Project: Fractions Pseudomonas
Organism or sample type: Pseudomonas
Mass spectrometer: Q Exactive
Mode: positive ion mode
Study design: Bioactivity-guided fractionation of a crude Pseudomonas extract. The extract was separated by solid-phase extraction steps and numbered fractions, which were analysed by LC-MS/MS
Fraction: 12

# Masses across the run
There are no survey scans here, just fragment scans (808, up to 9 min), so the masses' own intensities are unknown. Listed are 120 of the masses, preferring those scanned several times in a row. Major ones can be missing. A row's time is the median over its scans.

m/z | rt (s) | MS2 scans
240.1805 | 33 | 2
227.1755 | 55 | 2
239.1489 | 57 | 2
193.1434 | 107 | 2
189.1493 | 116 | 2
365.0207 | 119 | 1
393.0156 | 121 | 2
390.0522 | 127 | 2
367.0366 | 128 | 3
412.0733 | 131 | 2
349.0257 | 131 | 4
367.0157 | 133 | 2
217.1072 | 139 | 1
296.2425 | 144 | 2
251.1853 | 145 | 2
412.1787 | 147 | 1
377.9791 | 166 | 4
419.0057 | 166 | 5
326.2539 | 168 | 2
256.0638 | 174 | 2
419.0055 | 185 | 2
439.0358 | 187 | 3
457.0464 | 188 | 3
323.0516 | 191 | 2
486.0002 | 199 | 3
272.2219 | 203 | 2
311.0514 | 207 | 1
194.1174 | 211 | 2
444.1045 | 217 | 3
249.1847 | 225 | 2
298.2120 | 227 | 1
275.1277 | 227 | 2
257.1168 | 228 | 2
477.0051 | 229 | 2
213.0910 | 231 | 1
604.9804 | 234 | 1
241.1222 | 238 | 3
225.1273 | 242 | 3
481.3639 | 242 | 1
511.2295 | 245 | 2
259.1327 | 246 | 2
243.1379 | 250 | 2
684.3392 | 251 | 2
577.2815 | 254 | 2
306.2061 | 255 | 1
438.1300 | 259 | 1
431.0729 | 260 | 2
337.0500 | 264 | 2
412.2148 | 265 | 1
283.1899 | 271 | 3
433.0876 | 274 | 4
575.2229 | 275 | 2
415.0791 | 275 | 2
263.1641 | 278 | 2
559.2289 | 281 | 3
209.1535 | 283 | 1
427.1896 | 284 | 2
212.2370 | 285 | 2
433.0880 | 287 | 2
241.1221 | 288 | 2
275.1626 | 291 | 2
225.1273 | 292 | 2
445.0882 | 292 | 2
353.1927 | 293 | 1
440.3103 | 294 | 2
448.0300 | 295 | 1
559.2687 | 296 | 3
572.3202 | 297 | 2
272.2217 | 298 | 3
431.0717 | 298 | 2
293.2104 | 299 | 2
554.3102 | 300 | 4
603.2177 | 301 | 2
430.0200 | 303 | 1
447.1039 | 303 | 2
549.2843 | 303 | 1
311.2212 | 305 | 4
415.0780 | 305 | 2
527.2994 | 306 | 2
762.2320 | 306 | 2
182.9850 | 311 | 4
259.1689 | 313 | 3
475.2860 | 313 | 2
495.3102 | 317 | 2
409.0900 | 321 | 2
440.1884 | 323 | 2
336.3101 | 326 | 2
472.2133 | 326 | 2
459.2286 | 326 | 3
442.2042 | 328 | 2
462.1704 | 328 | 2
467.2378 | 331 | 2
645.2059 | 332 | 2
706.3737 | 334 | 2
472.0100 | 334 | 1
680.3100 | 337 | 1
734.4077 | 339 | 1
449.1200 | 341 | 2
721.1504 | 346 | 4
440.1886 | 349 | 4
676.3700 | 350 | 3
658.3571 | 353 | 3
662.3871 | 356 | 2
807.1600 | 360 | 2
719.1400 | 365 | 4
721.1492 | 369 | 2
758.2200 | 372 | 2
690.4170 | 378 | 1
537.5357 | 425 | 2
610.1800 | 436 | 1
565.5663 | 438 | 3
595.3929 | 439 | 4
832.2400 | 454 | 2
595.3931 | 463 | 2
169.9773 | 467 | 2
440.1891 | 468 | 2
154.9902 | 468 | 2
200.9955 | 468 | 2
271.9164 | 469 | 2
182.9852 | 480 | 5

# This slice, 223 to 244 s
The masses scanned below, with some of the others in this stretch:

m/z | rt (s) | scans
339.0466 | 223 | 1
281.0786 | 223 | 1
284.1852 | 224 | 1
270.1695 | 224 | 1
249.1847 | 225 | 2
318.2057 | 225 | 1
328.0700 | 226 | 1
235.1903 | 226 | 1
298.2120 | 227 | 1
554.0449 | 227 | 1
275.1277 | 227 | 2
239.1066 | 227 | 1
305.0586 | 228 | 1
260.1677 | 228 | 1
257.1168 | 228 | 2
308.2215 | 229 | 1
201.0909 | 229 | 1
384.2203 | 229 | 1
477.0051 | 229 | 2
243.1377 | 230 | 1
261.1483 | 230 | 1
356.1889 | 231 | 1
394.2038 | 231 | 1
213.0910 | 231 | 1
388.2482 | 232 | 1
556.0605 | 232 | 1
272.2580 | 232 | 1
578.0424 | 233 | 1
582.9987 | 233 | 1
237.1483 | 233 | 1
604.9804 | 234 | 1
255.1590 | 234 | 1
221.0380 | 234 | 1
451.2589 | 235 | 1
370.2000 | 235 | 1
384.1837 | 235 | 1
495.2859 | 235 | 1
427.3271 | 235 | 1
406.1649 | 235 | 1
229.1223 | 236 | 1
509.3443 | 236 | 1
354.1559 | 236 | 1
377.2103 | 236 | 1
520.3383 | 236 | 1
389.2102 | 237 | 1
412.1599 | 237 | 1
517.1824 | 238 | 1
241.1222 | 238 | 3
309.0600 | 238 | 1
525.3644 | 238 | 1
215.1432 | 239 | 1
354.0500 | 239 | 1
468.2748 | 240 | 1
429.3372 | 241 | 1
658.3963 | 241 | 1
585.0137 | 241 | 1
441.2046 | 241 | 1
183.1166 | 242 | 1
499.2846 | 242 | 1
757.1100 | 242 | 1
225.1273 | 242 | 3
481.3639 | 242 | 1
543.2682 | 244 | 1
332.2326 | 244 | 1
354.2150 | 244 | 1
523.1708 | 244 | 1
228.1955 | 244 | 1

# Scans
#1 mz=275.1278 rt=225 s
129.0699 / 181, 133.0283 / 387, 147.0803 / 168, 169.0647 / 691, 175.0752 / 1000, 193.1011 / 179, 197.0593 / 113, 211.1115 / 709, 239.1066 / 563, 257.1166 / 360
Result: Composition C16H19O4+; not identified further. Estimated probability 1.00.
Peak formulas, by exact mass:
- m/z 129.0699 C10H9+
- m/z 133.0283 C8H5O2+
- m/z 147.0803 C10H11O+
- m/z 169.0647 C12H9O+
- m/z 175.0752 C11H11O2+
- m/z 193.1011 C15H13+
- m/z 197.0593 C13H9O2+
- m/z 211.1115 C15H15O+ loss of CH2O2 + H2O
- m/z 239.1066 C16H15O2+ loss of 2 H2O
- m/z 257.1166 C16H17O3+ loss of H2O

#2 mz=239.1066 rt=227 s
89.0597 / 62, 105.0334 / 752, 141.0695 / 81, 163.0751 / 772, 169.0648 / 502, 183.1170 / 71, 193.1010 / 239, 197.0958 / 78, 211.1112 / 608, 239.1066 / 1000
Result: Composition C16H15O2+; not identified further. Estimated probability 0.99.
Peak formulas, by exact mass:
- m/z 105.0334 C7H5O+
- m/z 141.0695 C11H9+ loss of C5H6O2
- m/z 163.0751 C10H11O2+ loss of C6H4
- m/z 169.0648 C12H9O+ loss of C4H6O
- m/z 183.1170 C14H15+ loss of C2O2
- m/z 193.1010 C15H13+ loss of CH2O2
- m/z 197.0958 C14H13O+ loss of C2H2O
- m/z 211.1112 C15H15O+ loss of CO
- m/z 239.1066 C16H15O2+ (precursor)

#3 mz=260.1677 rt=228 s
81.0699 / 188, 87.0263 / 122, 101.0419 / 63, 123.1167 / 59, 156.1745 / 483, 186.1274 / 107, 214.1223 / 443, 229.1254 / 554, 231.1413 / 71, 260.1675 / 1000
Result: Ion formula probably C13H26NO2S+. Estimated probability 0.68.
Possible structures for C13H25NO2S [M+H]+ (probability):
- 26% 2-nonyl-1,3-thiazolidine-4-carboxylic acid, CCCCCCCCCC1NC(C(=O)O)CS1
- 74% none of these
Peak formulas, by exact mass:
- m/z 81.0699 C6H9+
- m/z 87.0263 C4H7S+
- m/z 101.0419 C5H9S+
- m/z 123.1167 C9H15+
- m/z 156.1745 C10H22N+
- m/z 229.1254 C12H21O2S+ loss of CH5N
- m/z 231.1413 C12H23O2S+ loss of CH3N
- m/z 260.1675 C13H26NO2S+ (precursor)

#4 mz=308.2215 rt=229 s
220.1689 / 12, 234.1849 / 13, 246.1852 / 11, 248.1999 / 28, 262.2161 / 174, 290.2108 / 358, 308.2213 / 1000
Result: C18H30NO3+; most likely C18H29NO3 as [M+H]+. No structure assigned. Estimated probability 0.76.
Possible structures for C18H29NO3 [M+H]+ (probability):
- 21% O=C(O)CC1(CN2CC3(CCCCC3)CC2=O)CCCCC1
- 79% none of these
Peak formulas, by exact mass:
- m/z 248.1999 C16H26NO+ loss of C2H4O2
- m/z 262.2161 C17H28NO+ loss of CH2O2
- m/z 290.2108 C18H28NO2+ loss of H2O
- m/z 308.2213 C18H30NO3+ (precursor)

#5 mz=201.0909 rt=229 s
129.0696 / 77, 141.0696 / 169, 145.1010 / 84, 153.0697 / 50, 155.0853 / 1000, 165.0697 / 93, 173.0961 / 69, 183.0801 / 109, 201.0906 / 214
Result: Composition C13H13O2+; not identified further. Estimated probability 1.00.
Peak formulas, by exact mass:
- m/z 129.0696 C10H9+ loss of C3H4O2
- m/z 141.0696 C11H9+ loss of C2H4O2
- m/z 145.1010 C11H13+ loss of C2O2
- m/z 153.0697 C12H9+ loss of CH4O2
- m/z 155.0853 C12H11+ loss of CH2O2
- m/z 165.0697 C13H9+ loss of 2 H2O
- m/z 173.0961 C12H13O+ loss of CO
- m/z 183.0801 C13H11O+ loss of H2O
- m/z 201.0906 C13H13O2+ (precursor)

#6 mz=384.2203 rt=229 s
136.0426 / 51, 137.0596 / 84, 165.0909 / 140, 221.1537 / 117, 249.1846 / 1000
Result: Best formula C20H33NO4S as [M+H]+; not identified further.
Peak formulas, by exact mass:
- m/z 136.0426 C4H10NO2S+
- m/z 137.0596 C8H9O2+
- m/z 165.0909 C10H13O2+
- m/z 221.1537 C14H21O2+
- m/z 249.1846 C16H25O2+

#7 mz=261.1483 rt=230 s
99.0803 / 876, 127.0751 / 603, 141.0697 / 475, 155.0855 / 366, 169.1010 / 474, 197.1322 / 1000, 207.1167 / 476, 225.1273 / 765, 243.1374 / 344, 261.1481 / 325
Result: Composition C16H21O3+; not identified further. Estimated probability 1.00.
Peak formulas, by exact mass:
- m/z 99.0803 C6H11O+
- m/z 127.0751 C7H11O2+
- m/z 141.0697 C11H9+
- m/z 155.0855 C12H11+
- m/z 169.1010 C13H13+ loss of C3H8O3
- m/z 197.1322 C15H17+ loss of CH2O2 + H2O
- m/z 207.1167 C16H15+ loss of 3 H2O
- m/z 225.1273 C16H17O+ loss of 2 H2O
- m/z 243.1374 C16H19O2+ loss of H2O
- m/z 261.1481 C16H21O3+ (precursor)

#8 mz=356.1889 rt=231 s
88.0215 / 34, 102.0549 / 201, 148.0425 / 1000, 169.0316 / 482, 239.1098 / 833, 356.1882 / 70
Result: C18H30NO4S+; most likely C18H29NO4S as [M+H]+. No structure assigned. Estimated probability 0.73.
Possible structures for C18H29NO4S [M+H]+ (probability):
- 14% tert-butyl N-[6-(4-methylsulfonylphenyl)hexyl]carbamate, CC(C)(C)OC(=O)NCCCCCCc1ccc(S(C)(=O)=O)cc1
- 86% none of these
Peak formulas, by exact mass:
- m/z 102.0549 C4H8NO2+
- m/z 148.0425 C5H10NO2S+
- m/z 169.0316 C8H9O2S+
- m/z 239.1098 C13H19O2S+
- m/z 356.1882 C18H30NO4S+ (precursor)

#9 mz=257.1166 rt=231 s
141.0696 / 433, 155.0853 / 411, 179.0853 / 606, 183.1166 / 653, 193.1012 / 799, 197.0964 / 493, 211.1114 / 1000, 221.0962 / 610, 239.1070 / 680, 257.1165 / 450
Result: Composition C16H17O3+; not identified further. Estimated probability 0.98.
Peak formulas, by exact mass:
- m/z 141.0696 C11H9+
- m/z 155.0853 C12H11+
- m/z 179.0853 C14H11+ loss of C2H6O3
- m/z 183.1166 C14H15+ loss of C2H2O3
- m/z 193.1012 C15H13+ loss of CH2O2 + H2O
- m/z 197.0964 C14H13O+ loss of C2H4O2
- m/z 211.1114 C15H15O+ loss of CH2O2
- m/z 221.0962 C16H13O+ loss of 2 H2O
- m/z 239.1070 C16H15O2+ loss of H2O
- m/z 257.1165 C16H17O3+ (precursor)

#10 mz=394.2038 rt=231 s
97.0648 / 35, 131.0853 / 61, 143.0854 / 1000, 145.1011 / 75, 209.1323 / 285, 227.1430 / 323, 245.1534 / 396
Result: Ion formula probably C21H32NO4S+. Estimated probability 0.51.
Peak formulas, by exact mass:
- m/z 131.0853 C10H11+
- m/z 143.0854 C11H11+
- m/z 145.1011 C11H13+
- m/z 209.1323 C16H17+
- m/z 227.1430 C16H19O+
- m/z 245.1534 C16H21O2+

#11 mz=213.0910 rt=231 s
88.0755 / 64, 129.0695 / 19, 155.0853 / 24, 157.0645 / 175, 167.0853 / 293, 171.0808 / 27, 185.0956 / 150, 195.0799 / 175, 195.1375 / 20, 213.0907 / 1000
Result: Composition C14H13O2+; not identified further. Estimated probability 1.00.
Peak formulas, by exact mass:
- m/z 129.0695 C10H9+ loss of C4H4O2
- m/z 155.0853 C12H11+ loss of C2H2O2
- m/z 157.0645 C11H9O+ loss of C3H4O
- m/z 167.0853 C13H11+ loss of CH2O2
- m/z 171.0808 C12H11O+ loss of C2H2O
- m/z 185.0956 C13H13O+ loss of CO
- m/z 195.0799 C14H11O+ loss of H2O
- m/z 213.0907 C14H13O2+ (precursor)

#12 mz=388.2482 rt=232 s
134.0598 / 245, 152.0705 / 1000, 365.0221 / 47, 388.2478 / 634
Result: Composition C23H34NO4+; not identified further. Estimated probability 0.98.
Peak formulas, by exact mass:
- m/z 134.0598 C8H8NO+
- m/z 152.0705 C8H10NO2+
- m/z 388.2478 C23H34NO4+ (precursor)

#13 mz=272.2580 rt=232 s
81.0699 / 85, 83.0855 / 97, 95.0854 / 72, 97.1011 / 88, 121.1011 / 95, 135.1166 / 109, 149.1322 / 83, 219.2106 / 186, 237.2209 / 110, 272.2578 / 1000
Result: Composition C16H34NO2+; not identified further. Estimated probability 1.00.
Peak formulas, by exact mass:
- m/z 81.0699 C6H9+
- m/z 83.0855 C6H11+
- m/z 95.0854 C7H11+
- m/z 97.1011 C7H13+
- m/z 121.1011 C9H13+
- m/z 135.1166 C10H15+
- m/z 149.1322 C11H17+
- m/z 219.2106 C16H27+ loss of 2 H2O + NH3
- m/z 237.2209 C16H29O+ loss of H2O + NH3
- m/z 272.2578 C16H34NO2+ (precursor)

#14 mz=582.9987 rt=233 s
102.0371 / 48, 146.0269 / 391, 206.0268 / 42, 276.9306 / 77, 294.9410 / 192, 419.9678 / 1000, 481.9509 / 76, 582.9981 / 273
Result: Reads as inorganic or metal-containing ion. Estimated probability 0.65.

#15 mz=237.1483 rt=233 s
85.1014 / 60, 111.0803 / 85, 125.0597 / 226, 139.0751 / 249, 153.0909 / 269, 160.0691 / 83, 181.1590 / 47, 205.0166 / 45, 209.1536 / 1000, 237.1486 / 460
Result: Composition C14H21O3+; not identified further. Estimated probability 1.00.
Peak formulas, by exact mass:
- m/z 85.1014 C6H13+
- m/z 111.0803 C7H11O+
- m/z 125.0597 C7H9O2+
- m/z 139.0751 C8H11O2+ loss of C6H10O
- m/z 153.0909 C9H13O2+ loss of C5H8O
- m/z 181.1590 C12H21O+ loss of C2O2
- m/z 209.1536 C13H21O2+ loss of CO
- m/z 237.1486 C14H21O3+ (precursor)

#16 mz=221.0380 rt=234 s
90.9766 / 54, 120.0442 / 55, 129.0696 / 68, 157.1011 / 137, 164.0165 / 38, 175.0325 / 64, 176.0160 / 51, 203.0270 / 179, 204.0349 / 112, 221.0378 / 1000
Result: C10H9N2O2S+; most likely C10H8N2O2S as [M+H]+. No structure assigned. Estimated probability 0.89.
Possible structures for C10H8N2O2S [M+H]+ (probability):
- 14% ON=Cc1csc(-c2ccccc2O)n1 (in silico)
- 86% none of these
Peak formulas, by exact mass:
- m/z 120.0442 C7H6NO+
- m/z 129.0696 C10H9+ loss of N2O2S
- m/z 164.0165 C8H6NOS+ loss of C2H3NO
- m/z 175.0325 C9H7N2S+ loss of CH2O2
- m/z 176.0160 C9H6NOS+ loss of CH3NO
- m/z 203.0270 C10H7N2OS+ loss of H2O
- m/z 204.0349 C10H8N2OS+•
- m/z 221.0378 C10H9N2O2S+ (precursor)

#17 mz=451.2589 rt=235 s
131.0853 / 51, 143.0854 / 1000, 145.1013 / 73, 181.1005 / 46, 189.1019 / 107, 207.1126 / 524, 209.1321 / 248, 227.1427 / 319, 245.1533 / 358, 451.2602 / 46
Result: Ion formula probably C27H35N2O4+. Estimated probability 0.84.
Peak formulas, by exact mass:
- m/z 131.0853 C10H11+
- m/z 143.0854 C11H11+
- m/z 145.1013 C11H13+
- m/z 181.1005 C14H13+
- m/z 189.1019 C11H13N2O+
- m/z 207.1126 C11H15N2O2+
- m/z 209.1321 C16H17+
- m/z 227.1427 C16H19O+
- m/z 245.1533 C16H21O2+
- m/z 451.2602 C27H35N2O4+ (precursor)

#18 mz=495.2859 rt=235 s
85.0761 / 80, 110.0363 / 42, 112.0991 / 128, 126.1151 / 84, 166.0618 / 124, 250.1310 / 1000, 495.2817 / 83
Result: Fragments with one fitting formula: 85.0761 C4H9N2+. Ranked ion formulas (unconfirmed): C29H39N2O5+, score 0.24.

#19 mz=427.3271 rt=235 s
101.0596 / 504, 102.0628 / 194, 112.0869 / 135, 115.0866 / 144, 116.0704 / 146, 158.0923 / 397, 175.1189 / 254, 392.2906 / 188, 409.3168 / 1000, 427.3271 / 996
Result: C22H43N4O4+; most likely C22H42N4O4 as [M+H]+. No structure assigned. Estimated probability 0.80. Class: Carboxylic acids and derivatives.
Peak formulas, by exact mass:
- m/z 101.0596 C5H9O2+
- m/z 112.0869 C5H10N3+
- m/z 115.0866 C5H11N2O+
- m/z 116.0704 C5H10NO2+
- m/z 158.0923 C6H12N3O2+
- m/z 175.1189 C6H15N4O2+
- m/z 392.2906 C22H38N3O3+ loss of H2O + NH3
- m/z 409.3168 C22H41N4O3+ loss of H2O
- m/z 427.3271 C22H43N4O4+ (precursor)

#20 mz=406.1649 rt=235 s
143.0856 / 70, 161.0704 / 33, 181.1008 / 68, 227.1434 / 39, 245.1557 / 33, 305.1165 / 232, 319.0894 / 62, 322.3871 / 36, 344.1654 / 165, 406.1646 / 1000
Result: Ion formula probably C24H24NO5+. Estimated probability 0.63.
Peak formulas, by exact mass:
- m/z 143.0856 C11H11+
- m/z 181.1008 C14H13+
- m/z 227.1434 C16H19O+
- m/z 305.1165 C20H17O3+
- m/z 344.1654 C23H22NO2+ loss of CH2O3
- m/z 406.1646 C24H24NO5+ (precursor)

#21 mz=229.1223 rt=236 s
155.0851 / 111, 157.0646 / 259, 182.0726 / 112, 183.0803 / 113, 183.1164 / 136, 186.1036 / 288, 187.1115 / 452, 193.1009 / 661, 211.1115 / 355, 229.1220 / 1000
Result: C15H17O2+; most likely C15H16O2 as [M+H]+. No structure assigned. Estimated probability 0.87.
Peak formulas, by exact mass:
- m/z 155.0851 C12H11+ loss of C3H6O2
- m/z 157.0646 C11H9O+ loss of C4H8O
- m/z 182.0726 C13H10O+•
- m/z 183.0803 C13H11O+ loss of C2H6O
- m/z 183.1164 C14H15+ loss of CH2O2
- m/z 186.1036 C13H14O+•
- m/z 187.1115 C13H15O+ loss of C2H2O
- m/z 193.1009 C15H13+ loss of 2 H2O
- m/z 211.1115 C15H15O+ loss of H2O
- m/z 229.1220 C15H17O2+ (precursor)

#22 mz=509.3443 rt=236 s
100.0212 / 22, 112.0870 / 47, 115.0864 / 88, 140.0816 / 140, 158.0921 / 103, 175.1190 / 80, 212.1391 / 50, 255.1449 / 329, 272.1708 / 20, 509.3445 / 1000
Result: Fragments with one fitting formula: 158.0921 C6H12N3O2+, 140.0816 C6H10N3O+, 115.0864 C5H11N2O+.

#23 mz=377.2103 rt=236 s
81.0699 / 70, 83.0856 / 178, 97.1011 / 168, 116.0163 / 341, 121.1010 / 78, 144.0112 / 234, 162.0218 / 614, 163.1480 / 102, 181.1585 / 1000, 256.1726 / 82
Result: C17H33N2O5S+; most likely C17H32N2O5S as [M+H]+. No structure assigned. Estimated probability 0.94. Class: Carboxylic acids and derivatives.
Possible structures for C17H32N2O5S [M+H]+ (probability):
- 10% CCCCCCCCCC(O)CC(=O)NC(CS)C(=O)NCC(=O)O (in silico)
- 90% none of these
Peak formulas, by exact mass:
- m/z 81.0699 C6H9+
- m/z 83.0856 C6H11+
- m/z 97.1011 C7H13+
- m/z 116.0163 C4H6NOS+
- m/z 121.1010 C9H13+
- m/z 144.0112 C5H6NO2S+
- m/z 162.0218 C5H8NO3S+
- m/z 163.1480 C12H19+
- m/z 181.1585 C12H21O+
- m/z 256.1726 C14H26NOS+

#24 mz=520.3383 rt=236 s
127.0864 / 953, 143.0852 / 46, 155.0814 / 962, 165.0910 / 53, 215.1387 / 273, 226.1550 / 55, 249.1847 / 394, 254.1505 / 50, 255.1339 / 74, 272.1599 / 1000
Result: Ion formula probably C28H46N3O6+. Estimated probability 0.80.
Peak formulas, by exact mass:
- m/z 127.0864 C6H11N2O+
- m/z 143.0852 C11H11+
- m/z 155.0814 C7H11N2O2+
- m/z 165.0910 C10H13O2+
- m/z 215.1387 C10H19N2O3+
- m/z 226.1550 C11H20N3O2+
- m/z 249.1847 C16H25O2+
- m/z 254.1505 C12H20N3O3+
- m/z 255.1339 C12H19N2O4+
- m/z 272.1599 C12H22N3O4+

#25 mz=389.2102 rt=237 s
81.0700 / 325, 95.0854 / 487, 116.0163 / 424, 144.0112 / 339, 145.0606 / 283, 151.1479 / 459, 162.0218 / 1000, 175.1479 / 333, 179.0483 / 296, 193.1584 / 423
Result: C18H33N2O5S+; most likely C18H32N2O5S as [M+H]+. No structure assigned. Estimated probability 0.80. Class: Carboxylic acids and derivatives.
Peak formulas, by exact mass:
- m/z 81.0700 C6H9+
- m/z 95.0854 C7H11+
- m/z 116.0163 C4H6NOS+
- m/z 144.0112 C5H6NO2S+
- m/z 145.0606 C5H9N2O3+
- m/z 151.1479 C11H19+
- m/z 162.0218 C5H8NO3S+
- m/z 175.1479 C13H19+
- m/z 193.1584 C13H21O+

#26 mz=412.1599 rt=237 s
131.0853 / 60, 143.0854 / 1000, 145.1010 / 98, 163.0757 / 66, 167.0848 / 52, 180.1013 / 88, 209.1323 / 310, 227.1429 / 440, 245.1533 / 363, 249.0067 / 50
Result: Ranked ion formulas (unconfirmed): C19H26NO9+, score 0.84. If right, neutral C19H22O9, [M+NH4]+. If C19H26NO9+: fragment formulas: 245.1533 C16H21O2+, 227.1429 C16H19O+, 209.1323 C16H17+, 180.1013 C10H14NO2+, 167.0848 C13H11+, 163.0757 C10H11O2+, 145.1010 C11H13+, 143.0854 C11H11+, 131.0853 C10H11+.

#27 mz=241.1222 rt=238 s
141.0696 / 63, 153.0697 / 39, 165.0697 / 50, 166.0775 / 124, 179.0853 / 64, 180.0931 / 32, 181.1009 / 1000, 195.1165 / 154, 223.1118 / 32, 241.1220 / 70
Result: Composition C16H17O2+; not identified further. Estimated probability 1.00.
Peak formulas, by exact mass:
- m/z 141.0696 C11H9+
- m/z 165.0697 C13H9+ loss of C3H8O2
- m/z 166.0775 C13H10+•
- m/z 179.0853 C14H11+ loss of C2H6O2
- m/z 181.1009 C14H13+ loss of C2H4O2
- m/z 195.1165 C15H15+ loss of CH2O2
- m/z 241.1220 C16H17O2+ (precursor)

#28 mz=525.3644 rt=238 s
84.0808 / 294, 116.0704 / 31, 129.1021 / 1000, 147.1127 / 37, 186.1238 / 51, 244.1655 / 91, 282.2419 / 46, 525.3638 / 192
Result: Ion formula probably C27H49N4O6+. Estimated probability 0.81. Class: Carboxylic acids and derivatives.
Peak formulas, by exact mass:
- m/z 84.0808 C5H10N+
- m/z 129.1021 C6H13N2O+
- m/z 186.1238 C8H16N3O2+
- m/z 244.1655 C11H22N3O3+
- m/z 282.2419 C17H32NO2+
- m/z 525.3638 C27H49N4O6+ (precursor)

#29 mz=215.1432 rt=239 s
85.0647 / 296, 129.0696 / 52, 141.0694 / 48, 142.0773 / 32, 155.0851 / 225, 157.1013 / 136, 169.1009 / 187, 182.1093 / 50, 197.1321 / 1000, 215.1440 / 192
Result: Composition C15H19O+; not identified further. Estimated probability 0.99.
Peak formulas, by exact mass:
- m/z 85.0647 C5H9O+
- m/z 129.0696 C10H9+ loss of C5H10O
- m/z 141.0694 C11H9+ loss of C4H10O
- m/z 155.0851 C12H11+ loss of C3H8O
- m/z 157.1013 C12H13+ loss of C3H6O
- m/z 169.1009 C13H13+ loss of C2H6O
- m/z 197.1321 C15H17+ loss of H2O
- m/z 215.1440 C15H19O+ (precursor)

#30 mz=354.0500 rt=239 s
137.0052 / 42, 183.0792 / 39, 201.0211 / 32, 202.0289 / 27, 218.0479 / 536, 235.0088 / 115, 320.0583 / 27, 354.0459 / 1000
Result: Unassigned.

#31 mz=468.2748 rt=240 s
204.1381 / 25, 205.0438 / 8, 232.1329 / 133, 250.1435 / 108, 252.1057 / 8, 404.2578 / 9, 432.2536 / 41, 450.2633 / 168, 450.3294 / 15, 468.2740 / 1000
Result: Ion formula probably C28H38NO5+. Estimated probability 0.83.
Possible structures for C28H37NO5 [M+H]+ (probability):
- 26% Drechmerin B, CC(C)(O)C1CC(O)C2(C(=O)O)C(CCC3(C)C2CCC2Cc4c([nH]c5ccccc45)C23C)O1
- 74% none of these
Peak formulas, by exact mass:
- m/z 204.1381 C13H18NO+
- m/z 232.1329 C14H18NO2+
- m/z 250.1435 C14H20NO3+
- m/z 404.2578 C27H34NO2+ loss of CH2O2 + H2O
- m/z 432.2536 C28H34NO3+ loss of 2 H2O
- m/z 450.2633 C28H36NO4+ loss of H2O
- m/z 468.2740 C28H38NO5+ (precursor)

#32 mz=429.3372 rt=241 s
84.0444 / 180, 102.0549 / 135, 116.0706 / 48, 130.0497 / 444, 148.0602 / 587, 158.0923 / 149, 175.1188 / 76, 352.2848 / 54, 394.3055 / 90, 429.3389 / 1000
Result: Fragments with one fitting formula: 130.0497 C5H8NO3+, 116.0706 C5H10NO2+, 102.0549 C4H8NO2+, 84.0444 C4H6NO+. Often a marker: 84.0444 (glutamate or glutamine fragment); isomers are possible.

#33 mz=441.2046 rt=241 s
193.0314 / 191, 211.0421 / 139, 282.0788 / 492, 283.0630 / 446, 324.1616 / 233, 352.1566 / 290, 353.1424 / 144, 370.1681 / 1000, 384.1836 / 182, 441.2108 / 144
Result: Ranked ion formulas (unconfirmed): C21H33N2O6S+, score 0.29.

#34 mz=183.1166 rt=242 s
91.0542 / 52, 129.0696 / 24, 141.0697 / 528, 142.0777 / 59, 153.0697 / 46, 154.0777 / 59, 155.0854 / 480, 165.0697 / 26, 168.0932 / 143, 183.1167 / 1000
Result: Composition C14H15+; not identified further. Estimated probability 1.00.
Peak formulas, by exact mass:
- m/z 91.0542 C7H7+ loss of C7H8
- m/z 129.0696 C10H9+ loss of C4H6
- m/z 141.0697 C11H9+ loss of C3H6
- m/z 142.0777 C11H10+•
- m/z 153.0697 C12H9+ loss of C2H6
- m/z 154.0777 C12H10+•
- m/z 155.0854 C12H11+ loss of C2H4
- m/z 168.0932 C13H12+•
- m/z 183.1167 C14H15+ (precursor)

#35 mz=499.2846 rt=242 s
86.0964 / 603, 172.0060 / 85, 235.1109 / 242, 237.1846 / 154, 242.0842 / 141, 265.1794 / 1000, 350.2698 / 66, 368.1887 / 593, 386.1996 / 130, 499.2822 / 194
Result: Fragments with one fitting formula: 86.0964 C5H12N+. Often a marker: 86.0964 (leucine or isoleucine immonium); isomers are possible. Ranked ion formulas (unconfirmed): C25H43N2O6S+, score 0.18.

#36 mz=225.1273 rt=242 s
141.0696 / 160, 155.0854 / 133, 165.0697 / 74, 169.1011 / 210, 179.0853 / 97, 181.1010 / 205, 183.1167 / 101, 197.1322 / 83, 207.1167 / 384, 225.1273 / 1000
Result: Composition C16H17O+; not identified further. Estimated probability 0.99.
Peak formulas, by exact mass:
- m/z 141.0696 C11H9+ loss of C5H8O
- m/z 155.0854 C12H11+ loss of C4H6O
- m/z 165.0697 C13H9+ loss of C3H8O
- m/z 169.1011 C13H13+ loss of C3H4O
- m/z 179.0853 C14H11+ loss of C2H6O
- m/z 181.1010 C14H13+ loss of C2H4O
- m/z 183.1167 C14H15+ loss of C2H2O
- m/z 197.1322 C15H17+ loss of CO
- m/z 207.1167 C16H15+ loss of H2O
- m/z 225.1273 C16H17O+ (precursor)

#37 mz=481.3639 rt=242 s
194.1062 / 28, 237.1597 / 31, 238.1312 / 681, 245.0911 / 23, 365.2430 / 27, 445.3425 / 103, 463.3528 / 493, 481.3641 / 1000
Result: C27H49N2O5+ fits the precursor's mass; [M+H]+ of C27H48N2O5. Structure not assigned.
Peak formulas, by exact mass:
- m/z 237.1597 C13H21N2O2+
- m/z 238.1312 C12H18N2O3+•
- m/z 445.3425 C27H45N2O3+ loss of 2 H2O
- m/z 463.3528 C27H47N2O4+ loss of H2O
- m/z 481.3641 C27H49N2O5+ (precursor)

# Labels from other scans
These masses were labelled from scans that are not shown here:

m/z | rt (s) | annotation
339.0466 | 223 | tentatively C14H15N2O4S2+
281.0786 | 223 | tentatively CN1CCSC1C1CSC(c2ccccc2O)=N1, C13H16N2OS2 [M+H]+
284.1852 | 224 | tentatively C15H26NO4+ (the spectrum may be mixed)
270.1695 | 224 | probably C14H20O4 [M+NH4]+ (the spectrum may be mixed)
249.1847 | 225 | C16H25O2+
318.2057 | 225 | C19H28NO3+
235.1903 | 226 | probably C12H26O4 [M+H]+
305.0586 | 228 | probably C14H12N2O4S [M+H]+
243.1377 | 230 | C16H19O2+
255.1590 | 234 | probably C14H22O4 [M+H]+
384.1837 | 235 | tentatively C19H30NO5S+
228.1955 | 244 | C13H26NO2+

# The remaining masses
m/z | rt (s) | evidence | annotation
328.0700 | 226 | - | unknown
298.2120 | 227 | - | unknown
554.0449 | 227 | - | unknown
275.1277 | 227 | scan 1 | C16H19O4+
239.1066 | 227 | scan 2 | C16H15O2+
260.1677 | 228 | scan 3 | tentatively C13H26NO2S+
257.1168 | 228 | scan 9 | C16H17O3+
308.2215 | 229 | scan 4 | probably C18H29NO3 [M+H]+
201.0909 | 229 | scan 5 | C13H13O2+
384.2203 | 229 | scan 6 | probably C20H33NO4S [M+H]+
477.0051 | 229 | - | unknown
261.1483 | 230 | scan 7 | C16H21O3+
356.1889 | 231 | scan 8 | probably C18H29NO4S [M+H]+
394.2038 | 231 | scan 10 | tentatively C21H32NO4S+
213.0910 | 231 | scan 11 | C14H13O2+
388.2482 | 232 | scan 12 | C23H34NO4+
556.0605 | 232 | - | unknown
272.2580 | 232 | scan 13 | C16H34NO2+
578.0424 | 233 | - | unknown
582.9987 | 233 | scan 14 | probably an inorganic or metal-containing ion
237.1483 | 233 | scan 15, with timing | probably [M+H-H2O]+ of the molecule that gives 255.1590 (C14H22O4)
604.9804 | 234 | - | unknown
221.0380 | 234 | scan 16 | probably C10H8N2O2S [M+H]+
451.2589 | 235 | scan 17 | tentatively C27H35N2O4+
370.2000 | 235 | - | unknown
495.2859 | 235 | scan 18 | unknown
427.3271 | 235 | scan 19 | probably C22H42N4O4 [M+H]+
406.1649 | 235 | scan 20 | tentatively C24H24NO5+
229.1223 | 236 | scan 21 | probably C15H16O2 [M+H]+
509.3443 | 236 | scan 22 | unknown
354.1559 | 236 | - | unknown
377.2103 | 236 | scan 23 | probably C17H32N2O5S [M+H]+
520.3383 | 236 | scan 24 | tentatively C28H46N3O6+
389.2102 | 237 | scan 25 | probably C18H32N2O5S [M+H]+
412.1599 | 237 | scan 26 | unknown
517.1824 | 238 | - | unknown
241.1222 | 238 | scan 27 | C16H17O2+
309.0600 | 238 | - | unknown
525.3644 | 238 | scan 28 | tentatively C27H49N4O6+
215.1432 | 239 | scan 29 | C15H19O+
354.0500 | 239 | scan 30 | unknown
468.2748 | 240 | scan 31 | tentatively C28H38NO5+
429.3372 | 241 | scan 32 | unknown
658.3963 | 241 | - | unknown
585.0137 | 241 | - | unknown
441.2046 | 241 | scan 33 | unknown
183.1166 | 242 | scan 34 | C14H15+
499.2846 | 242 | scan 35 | unknown
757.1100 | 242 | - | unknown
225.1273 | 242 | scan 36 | C16H17O+
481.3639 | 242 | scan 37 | probably C27H48N2O5 [M+H]+
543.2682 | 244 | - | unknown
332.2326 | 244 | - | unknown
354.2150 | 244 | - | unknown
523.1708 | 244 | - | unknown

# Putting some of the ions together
- At 234 s, 2 masses probably come from one molecule, C14H22O4: 255.1590 [M+H]+ and 237.1483 [M+H-H2O]+.